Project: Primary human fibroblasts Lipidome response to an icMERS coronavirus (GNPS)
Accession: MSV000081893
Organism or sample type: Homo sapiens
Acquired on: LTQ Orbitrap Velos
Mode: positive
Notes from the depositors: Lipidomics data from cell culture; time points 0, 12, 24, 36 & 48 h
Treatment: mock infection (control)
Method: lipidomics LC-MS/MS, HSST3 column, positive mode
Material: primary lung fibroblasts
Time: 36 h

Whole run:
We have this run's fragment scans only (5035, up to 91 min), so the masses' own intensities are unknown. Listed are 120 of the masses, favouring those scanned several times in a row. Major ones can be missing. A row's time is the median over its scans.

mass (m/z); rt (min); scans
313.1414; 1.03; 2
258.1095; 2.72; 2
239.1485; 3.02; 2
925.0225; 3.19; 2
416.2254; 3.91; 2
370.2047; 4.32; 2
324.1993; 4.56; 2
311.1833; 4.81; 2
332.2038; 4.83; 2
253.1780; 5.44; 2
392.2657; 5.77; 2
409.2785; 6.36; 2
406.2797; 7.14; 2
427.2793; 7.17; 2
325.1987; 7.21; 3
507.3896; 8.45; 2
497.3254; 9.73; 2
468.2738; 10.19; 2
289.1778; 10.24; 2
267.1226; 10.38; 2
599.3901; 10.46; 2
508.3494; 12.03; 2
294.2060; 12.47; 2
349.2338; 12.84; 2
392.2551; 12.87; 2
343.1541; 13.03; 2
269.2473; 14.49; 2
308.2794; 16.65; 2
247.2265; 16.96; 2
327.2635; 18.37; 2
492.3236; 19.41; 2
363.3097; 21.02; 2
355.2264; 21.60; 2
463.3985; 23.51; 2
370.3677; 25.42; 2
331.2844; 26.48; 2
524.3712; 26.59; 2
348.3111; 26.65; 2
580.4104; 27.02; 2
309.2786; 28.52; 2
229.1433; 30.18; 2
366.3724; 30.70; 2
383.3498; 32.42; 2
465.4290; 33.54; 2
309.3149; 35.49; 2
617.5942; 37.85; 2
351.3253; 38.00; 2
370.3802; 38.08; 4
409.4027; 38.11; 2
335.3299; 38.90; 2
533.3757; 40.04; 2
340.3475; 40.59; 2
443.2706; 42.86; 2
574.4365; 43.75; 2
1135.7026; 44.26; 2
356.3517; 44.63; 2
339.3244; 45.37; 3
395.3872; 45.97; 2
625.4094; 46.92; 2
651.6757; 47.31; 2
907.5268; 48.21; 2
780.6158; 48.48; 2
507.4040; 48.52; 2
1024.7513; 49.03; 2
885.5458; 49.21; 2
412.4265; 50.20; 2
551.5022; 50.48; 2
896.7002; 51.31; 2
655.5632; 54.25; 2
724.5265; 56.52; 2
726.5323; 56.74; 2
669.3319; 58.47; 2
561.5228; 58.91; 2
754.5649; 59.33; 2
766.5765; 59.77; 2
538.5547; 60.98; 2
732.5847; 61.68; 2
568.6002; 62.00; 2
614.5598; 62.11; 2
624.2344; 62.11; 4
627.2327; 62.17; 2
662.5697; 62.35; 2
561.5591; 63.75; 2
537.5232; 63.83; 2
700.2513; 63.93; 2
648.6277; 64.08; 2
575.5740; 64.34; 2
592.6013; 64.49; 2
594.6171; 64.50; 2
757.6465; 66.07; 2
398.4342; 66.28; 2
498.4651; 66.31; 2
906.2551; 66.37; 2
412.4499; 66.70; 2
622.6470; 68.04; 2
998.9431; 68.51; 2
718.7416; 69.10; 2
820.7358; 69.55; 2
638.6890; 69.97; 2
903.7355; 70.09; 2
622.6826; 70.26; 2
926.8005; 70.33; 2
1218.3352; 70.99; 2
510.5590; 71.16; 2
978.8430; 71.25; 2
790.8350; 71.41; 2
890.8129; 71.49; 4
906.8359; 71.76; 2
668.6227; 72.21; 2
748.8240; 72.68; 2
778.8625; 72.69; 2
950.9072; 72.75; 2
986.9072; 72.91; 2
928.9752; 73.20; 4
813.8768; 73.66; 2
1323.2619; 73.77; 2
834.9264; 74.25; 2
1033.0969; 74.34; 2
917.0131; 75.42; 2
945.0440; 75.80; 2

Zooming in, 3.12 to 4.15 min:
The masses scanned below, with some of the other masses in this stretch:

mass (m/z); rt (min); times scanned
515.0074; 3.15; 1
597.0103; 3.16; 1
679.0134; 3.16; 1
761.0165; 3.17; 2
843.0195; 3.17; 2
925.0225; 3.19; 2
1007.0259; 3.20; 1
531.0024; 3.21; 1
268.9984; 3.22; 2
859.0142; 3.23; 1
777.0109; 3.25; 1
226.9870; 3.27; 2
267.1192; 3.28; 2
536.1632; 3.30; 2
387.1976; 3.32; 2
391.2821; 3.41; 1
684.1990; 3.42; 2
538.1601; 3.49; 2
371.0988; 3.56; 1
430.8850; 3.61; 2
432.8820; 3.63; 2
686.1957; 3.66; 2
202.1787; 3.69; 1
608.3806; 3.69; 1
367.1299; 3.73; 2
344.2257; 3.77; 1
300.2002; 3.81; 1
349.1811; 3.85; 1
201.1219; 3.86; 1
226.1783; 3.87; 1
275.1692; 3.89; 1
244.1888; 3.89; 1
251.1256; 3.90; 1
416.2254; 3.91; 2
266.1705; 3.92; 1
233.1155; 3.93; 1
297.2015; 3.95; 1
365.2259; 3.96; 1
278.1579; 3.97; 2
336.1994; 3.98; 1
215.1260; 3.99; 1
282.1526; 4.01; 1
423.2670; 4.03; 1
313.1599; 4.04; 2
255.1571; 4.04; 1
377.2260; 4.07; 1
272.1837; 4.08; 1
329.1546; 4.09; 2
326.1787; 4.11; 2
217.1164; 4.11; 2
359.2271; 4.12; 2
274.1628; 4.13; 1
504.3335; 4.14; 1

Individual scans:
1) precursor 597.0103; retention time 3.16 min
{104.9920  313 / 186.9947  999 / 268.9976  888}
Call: Likely salt cluster ion: C14H21O14Na8+. Confidence 0.94.

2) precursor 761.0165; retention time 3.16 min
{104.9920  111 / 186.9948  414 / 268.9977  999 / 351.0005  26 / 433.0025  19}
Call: Likely salt cluster ion: C18H27O18Na10+. Confidence 0.85.

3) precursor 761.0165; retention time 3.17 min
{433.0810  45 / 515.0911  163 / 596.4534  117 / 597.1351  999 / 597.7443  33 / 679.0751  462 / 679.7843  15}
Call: Likely salt cluster ion: C18H27O18Na10+. This scan alone may not settle the call. Confidence 0.84.

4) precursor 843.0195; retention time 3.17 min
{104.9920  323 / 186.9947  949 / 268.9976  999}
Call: Likely salt cluster ion: C20H30O20Na11+. Confidence 0.66.

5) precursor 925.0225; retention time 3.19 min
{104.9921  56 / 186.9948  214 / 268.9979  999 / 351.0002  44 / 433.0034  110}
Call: Likely salt cluster ion: C22H33O22Na12+. Confidence 0.86.

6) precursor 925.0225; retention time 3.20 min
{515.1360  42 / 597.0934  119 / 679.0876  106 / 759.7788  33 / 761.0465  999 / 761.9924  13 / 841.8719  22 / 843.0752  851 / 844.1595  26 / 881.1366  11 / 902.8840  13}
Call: Likely salt cluster ion: C22H33O22Na12+. This scan alone may not settle the call. Confidence 0.84.

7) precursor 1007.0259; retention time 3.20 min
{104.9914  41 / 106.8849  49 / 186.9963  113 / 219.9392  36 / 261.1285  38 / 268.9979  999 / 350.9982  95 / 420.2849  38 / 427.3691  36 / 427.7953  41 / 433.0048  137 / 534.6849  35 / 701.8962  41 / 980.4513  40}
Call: Likely salt cluster ion: C24H36O24Na13+. Confidence 0.54.

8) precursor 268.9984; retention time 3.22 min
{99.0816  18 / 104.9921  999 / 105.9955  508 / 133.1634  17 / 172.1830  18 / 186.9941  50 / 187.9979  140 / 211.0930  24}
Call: Likely salt cluster ion: C6H9O6Na4+. Confidence 0.97.

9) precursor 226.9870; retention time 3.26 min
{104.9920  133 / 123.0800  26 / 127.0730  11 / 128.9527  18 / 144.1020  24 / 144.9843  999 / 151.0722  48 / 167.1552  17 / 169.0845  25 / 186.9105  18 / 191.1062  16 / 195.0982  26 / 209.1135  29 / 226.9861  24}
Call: Likely salt cluster ion: C4H7O5Na4+. Confidence 0.97.

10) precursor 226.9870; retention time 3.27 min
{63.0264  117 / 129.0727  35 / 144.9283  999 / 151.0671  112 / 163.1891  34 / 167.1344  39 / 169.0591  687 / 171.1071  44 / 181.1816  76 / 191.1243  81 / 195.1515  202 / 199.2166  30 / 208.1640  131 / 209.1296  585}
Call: Likely salt cluster ion: C4H7O5Na4+. This scan alone may not settle the call. Confidence 0.95.

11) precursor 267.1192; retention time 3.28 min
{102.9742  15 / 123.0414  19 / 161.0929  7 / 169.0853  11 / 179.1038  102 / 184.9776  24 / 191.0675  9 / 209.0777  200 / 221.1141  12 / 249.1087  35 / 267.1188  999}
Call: C12H20NaO5+; most likely C12H20O5 as [M+Na]+. No structure assigned. Confidence 0.90.
Peak assignments: 123.0414 C5H8NaO2+; 169.0853 C9H13O3+; 179.1038 C9H16NaO2+; 191.0675 C9H12NaO3+; 209.0777 C9H14NaO4+; 221.1141 C11H18NaO3+; 249.1087 C12H18NaO4+; 267.1188 C12H20NaO5+ precursor

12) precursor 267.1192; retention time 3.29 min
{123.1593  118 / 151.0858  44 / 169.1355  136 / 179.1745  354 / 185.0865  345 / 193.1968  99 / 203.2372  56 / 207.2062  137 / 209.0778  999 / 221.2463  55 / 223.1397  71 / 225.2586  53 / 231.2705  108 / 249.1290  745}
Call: The ion is C12H20NaO5+. This scan alone may not settle the call. Some main peaks are unassigned, so the spectrum may be mixed.

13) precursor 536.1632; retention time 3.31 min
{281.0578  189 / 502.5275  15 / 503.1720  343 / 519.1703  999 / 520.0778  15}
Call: Reads as siloxane background ion. This scan alone may not settle the call. Confidence 0.93.

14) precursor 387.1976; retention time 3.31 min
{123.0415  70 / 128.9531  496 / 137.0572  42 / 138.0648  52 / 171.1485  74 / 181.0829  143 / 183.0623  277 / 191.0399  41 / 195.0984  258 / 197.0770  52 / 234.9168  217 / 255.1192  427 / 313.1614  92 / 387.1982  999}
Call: C17H32NaO8+; most likely C17H32O8 as [M+Na]+. No structure assigned. This scan alone may not settle the call. Confidence 0.79.
Peak assignments: 123.0415 C5H8NaO2+; 137.0572 C6H10NaO2+; 181.0829 C8H14NaO3+; 183.0623 C7H12NaO4+; 195.0984 C9H16NaO3+; 197.0770 C8H14NaO4+; 255.1192 C11H20NaO5+; 313.1614 C14H26NaO6+; 387.1982 C17H32NaO8+ precursor

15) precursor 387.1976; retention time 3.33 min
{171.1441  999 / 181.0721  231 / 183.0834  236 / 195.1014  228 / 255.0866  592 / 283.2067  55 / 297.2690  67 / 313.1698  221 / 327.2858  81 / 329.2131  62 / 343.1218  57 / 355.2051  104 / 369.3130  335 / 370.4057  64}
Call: Tentative composition C17H32NaO8+. This scan alone may not settle the call. Some main peaks are unassigned, so the spectrum may be mixed.

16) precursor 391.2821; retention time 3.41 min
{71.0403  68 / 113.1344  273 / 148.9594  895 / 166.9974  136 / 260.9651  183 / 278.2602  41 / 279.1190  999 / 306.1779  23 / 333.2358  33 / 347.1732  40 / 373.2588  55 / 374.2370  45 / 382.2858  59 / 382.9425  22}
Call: Tentative composition C24H39O4+. This scan alone may not settle the call. Some main peaks are unassigned, so the spectrum may be mixed.

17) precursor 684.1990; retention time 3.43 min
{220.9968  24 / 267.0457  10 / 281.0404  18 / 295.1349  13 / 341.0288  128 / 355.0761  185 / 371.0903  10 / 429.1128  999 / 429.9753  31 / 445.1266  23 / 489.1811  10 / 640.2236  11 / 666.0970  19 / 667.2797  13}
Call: Reads as siloxane background ion. This scan alone may not settle the call. Confidence 0.93.

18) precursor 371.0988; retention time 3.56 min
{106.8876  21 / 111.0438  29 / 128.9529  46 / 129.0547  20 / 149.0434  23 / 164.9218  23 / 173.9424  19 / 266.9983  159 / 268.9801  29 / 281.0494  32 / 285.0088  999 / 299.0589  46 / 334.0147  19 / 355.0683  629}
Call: Reads as siloxane background ion. This scan alone may not settle the call. Confidence 0.85.

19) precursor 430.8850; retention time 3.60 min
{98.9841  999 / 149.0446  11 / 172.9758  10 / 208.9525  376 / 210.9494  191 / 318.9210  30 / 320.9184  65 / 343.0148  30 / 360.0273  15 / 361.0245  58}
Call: Reads as inorganic or metal-containing ion. Confidence 0.80.

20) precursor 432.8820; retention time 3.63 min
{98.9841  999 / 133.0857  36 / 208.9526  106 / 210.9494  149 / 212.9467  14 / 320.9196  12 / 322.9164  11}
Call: Reads as inorganic or metal-containing ion. Confidence 0.80.

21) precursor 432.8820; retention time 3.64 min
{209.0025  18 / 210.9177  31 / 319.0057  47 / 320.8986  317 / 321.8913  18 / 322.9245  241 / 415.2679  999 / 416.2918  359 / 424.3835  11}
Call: Reads as inorganic or metal-containing ion. This scan alone may not settle the call. Confidence 0.78.

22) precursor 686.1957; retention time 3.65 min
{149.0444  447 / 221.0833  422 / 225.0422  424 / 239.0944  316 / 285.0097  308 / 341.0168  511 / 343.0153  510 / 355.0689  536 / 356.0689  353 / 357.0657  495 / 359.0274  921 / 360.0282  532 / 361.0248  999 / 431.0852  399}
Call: Reads as siloxane background ion. Confidence 0.95.

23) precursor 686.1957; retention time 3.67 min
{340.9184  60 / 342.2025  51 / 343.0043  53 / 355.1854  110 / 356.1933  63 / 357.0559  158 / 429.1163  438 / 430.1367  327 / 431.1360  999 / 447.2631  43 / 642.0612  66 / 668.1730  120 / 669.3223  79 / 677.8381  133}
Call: Reads as siloxane background ion. This scan alone may not settle the call. Confidence 0.93.

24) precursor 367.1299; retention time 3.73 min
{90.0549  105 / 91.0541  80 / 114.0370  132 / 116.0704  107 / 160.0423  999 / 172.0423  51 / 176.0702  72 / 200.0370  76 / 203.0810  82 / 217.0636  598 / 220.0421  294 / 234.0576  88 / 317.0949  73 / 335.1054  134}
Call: [M+H]+ of C17H22N2O5S; best candidate, uncertain: COC(=O)C(NC(=O)Cc1ccccc1)C1NC(C(=O)O)C(C)(C)S1. This scan alone may not settle the call. Confidence 0.55.
Ranked candidates for C17H22N2O5S [M+H]+: COC(=O)C(NC(=O)Cc1ccccc1)C1NC(C(=O)O)C(C)(C)S1, p=0.55; something else, p=0.45
Peak assignments: 90.0549 C3H8NO2+; 91.0541 C7H7+; 114.0370 C5H8NS+; 116.0704 C5H10NO2+; 160.0423 C6H10NO2S+; 172.0423 C7H10NO2S+; 176.0702 C10H10NO2+; 200.0370 C8H10NO3S+; 203.0810 C11H11N2O2+; 220.0421 C11H10NO2S+; 234.0576 C12H12NO2S+; 317.0949 C16H17N2O3S+; 335.1054 C16H19N2O4S+

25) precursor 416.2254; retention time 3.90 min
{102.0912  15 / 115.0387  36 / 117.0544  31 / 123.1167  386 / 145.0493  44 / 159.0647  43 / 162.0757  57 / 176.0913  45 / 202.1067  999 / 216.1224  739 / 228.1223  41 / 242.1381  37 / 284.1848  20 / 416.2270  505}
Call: C20H34NO8+; most likely C20H33NO8 as [M+H]+. No structure assigned. Confidence 0.93.
Ranked candidates for C20H33NO8 [M+H]+: COC(=O)CCC(=O)OC1CC(C)(C)N(CCOC(=O)CCC(=O)O)C(C)(C)C1 (in silico), p=0.21; something else, p=0.79
Peak assignments: 123.1167 C9H15+; 145.0493 C6H9O4+; 159.0647 C7H11O4+; 162.0757 C6H12NO4+; 176.0913 C7H14NO4+; 202.1067 C9H16NO4+; 216.1224 C10H18NO4+; 228.1223 C11H18NO4+; 416.2270 C20H34NO8+ precursor

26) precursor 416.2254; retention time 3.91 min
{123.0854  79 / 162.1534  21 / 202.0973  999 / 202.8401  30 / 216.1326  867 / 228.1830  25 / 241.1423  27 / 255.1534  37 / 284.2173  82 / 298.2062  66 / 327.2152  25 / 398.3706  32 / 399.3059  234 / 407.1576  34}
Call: The ion is C20H34NO8+. This scan alone may not settle the call.

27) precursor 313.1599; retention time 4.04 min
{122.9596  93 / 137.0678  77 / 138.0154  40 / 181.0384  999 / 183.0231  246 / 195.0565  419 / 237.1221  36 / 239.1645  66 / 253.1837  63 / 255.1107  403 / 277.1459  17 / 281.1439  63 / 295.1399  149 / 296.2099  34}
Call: Tentative composition C14H26NaO6+. This scan alone may not settle the call. Some main peaks are unassigned, so the spectrum may be mixed.

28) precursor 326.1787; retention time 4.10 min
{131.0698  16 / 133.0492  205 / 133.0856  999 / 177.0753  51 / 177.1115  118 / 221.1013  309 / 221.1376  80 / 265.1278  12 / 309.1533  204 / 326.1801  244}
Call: [M+NH4]+ of C13H24O8; best candidate, uncertain: 1,3,6,9,12,15,18-heptaoxacycloicosan-2-one, O=C1OCCOCCOCCOCCOCCOCCO1. Confidence 0.70.
Ranked candidates for C13H24O8 [M+NH4]+: 1,3,6,9,12,15,18-heptaoxacycloicosan-2-one, O=C1OCCOCCOCCOCCOCCOCCO1, p=0.70; 1,4,7,10,13,16-hexaoxacyclooctadecane-2-carboxylic acid, O=C(O)C1COCCOCCOCCOCCOCCO1, p=0.05; something else, p=0.25
Peak assignments: 133.0492 C5H9O4+; 133.0856 C6H13O3+; 177.0753 C7H13O5+; 177.1115 C8H17O4+; 221.1013 C9H17O6+; 221.1376 C10H21O5+; 309.1533 C13H25O8+; 326.1801 C13H28NO8+ precursor

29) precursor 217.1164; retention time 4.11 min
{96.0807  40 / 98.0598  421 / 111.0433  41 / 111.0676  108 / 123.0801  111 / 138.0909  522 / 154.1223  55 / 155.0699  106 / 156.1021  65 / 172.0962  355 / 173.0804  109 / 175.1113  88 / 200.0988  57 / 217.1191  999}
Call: The ion is C9H17N2O4+. Confidence 0.99.
Peak assignments: 96.0807 C6H10N+; 98.0598 C5H8NO+; 111.0433 C6H7O2+; 123.0801 C8H11O+; 138.0909 C8H12NO+; 155.0699 C8H11O3+; 156.1021 C8H14NO2+; 172.0962 C8H14NO3+; 173.0804 C8H13O4+; 217.1191 C9H17N2O4+ precursor

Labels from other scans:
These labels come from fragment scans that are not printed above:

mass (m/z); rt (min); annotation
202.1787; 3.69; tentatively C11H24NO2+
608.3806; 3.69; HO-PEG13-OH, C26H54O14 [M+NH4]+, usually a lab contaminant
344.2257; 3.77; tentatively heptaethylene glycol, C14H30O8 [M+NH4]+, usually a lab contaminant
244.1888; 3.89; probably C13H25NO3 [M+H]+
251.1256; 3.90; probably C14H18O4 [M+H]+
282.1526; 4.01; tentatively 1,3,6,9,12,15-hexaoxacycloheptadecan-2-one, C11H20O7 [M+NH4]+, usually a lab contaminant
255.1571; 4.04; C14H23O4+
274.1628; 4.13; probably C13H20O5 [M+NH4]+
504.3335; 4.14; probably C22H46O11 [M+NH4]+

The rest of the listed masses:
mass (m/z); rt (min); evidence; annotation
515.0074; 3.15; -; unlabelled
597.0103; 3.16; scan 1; probably a salt cluster ion
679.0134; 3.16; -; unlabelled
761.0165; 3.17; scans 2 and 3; probably a salt cluster ion
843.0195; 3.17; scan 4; probably a salt cluster ion
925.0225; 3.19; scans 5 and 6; probably a salt cluster ion
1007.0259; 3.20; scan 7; probably a salt cluster ion
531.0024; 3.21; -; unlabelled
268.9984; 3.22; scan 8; probably a salt cluster ion
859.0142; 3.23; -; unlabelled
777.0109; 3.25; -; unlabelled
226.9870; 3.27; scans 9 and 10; probably a salt cluster ion
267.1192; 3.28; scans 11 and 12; probably C12H20O5 [M+Na]+
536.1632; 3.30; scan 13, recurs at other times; probably a siloxane background ion (perhaps background, or a peak's tail)
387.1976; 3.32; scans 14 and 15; probably C17H32O8 [M+Na]+
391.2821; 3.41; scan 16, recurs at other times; tentatively C24H39O4+ (the spectrum may be mixed) (perhaps background, or a peak's tail)
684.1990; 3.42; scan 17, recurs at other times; probably a siloxane background ion (perhaps background, or a peak's tail)
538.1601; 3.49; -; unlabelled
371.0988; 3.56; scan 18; probably a siloxane background ion
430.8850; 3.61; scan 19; probably an inorganic or metal-containing ion
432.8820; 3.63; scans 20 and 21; probably an inorganic or metal-containing ion
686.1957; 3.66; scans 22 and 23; probably a siloxane background ion
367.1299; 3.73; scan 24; tentatively COC(=O)C(NC(=O)Cc1ccccc1)C1NC(C(=O)O)C(C)(C)S1, C17H22N2O5S [M+H]+
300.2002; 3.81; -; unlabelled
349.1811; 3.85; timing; probably [M+Na]+ of the molecule that gives 344.2257 (tentatively heptaethylene glycol), usually a lab contaminant
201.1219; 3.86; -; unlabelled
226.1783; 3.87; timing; probably [M+H-H2O]+ of the molecule that gives 244.1888 (C13H25NO3)
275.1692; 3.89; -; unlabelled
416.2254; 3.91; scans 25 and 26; probably C20H33NO8 [M+H]+
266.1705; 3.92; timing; probably [M+Na]+ of the molecule that gives 244.1888 (C13H25NO3)
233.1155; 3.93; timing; probably [M+H-H2O]+ of the molecule that gives 251.1256 (C14H18O4)
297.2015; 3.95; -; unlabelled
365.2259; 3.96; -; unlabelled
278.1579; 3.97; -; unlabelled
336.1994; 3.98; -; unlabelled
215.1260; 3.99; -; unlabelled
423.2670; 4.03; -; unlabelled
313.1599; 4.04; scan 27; tentatively C14H26NaO6+ (the spectrum may be mixed)
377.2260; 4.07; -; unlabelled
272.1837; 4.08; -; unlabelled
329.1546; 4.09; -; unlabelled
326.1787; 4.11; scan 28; tentatively 1,3,6,9,12,15,18-heptaoxacycloicosan-2-one, C13H24O8 [M+NH4]+, usually a lab contaminant
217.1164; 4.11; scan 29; C9H17N2O4+
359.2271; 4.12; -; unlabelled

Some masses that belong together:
- At 3.77 min, 2 masses probably come from one molecule, tentatively heptaethylene glycol (C14H30O8), usually a lab contaminant: 344.2257 [M+NH4]+ and 349.1811 [M+Na]+.
- At 3.89 min, 3 masses probably come from one molecule, C13H25NO3: 244.1888 [M+H]+, 266.1705 [M+Na]+ and 226.1783 [M+H-H2O]+.
- At 3.90 min, 2 masses probably come from one molecule, C14H18O4: 251.1256 [M+H]+ and 233.1155 [M+H-H2O]+.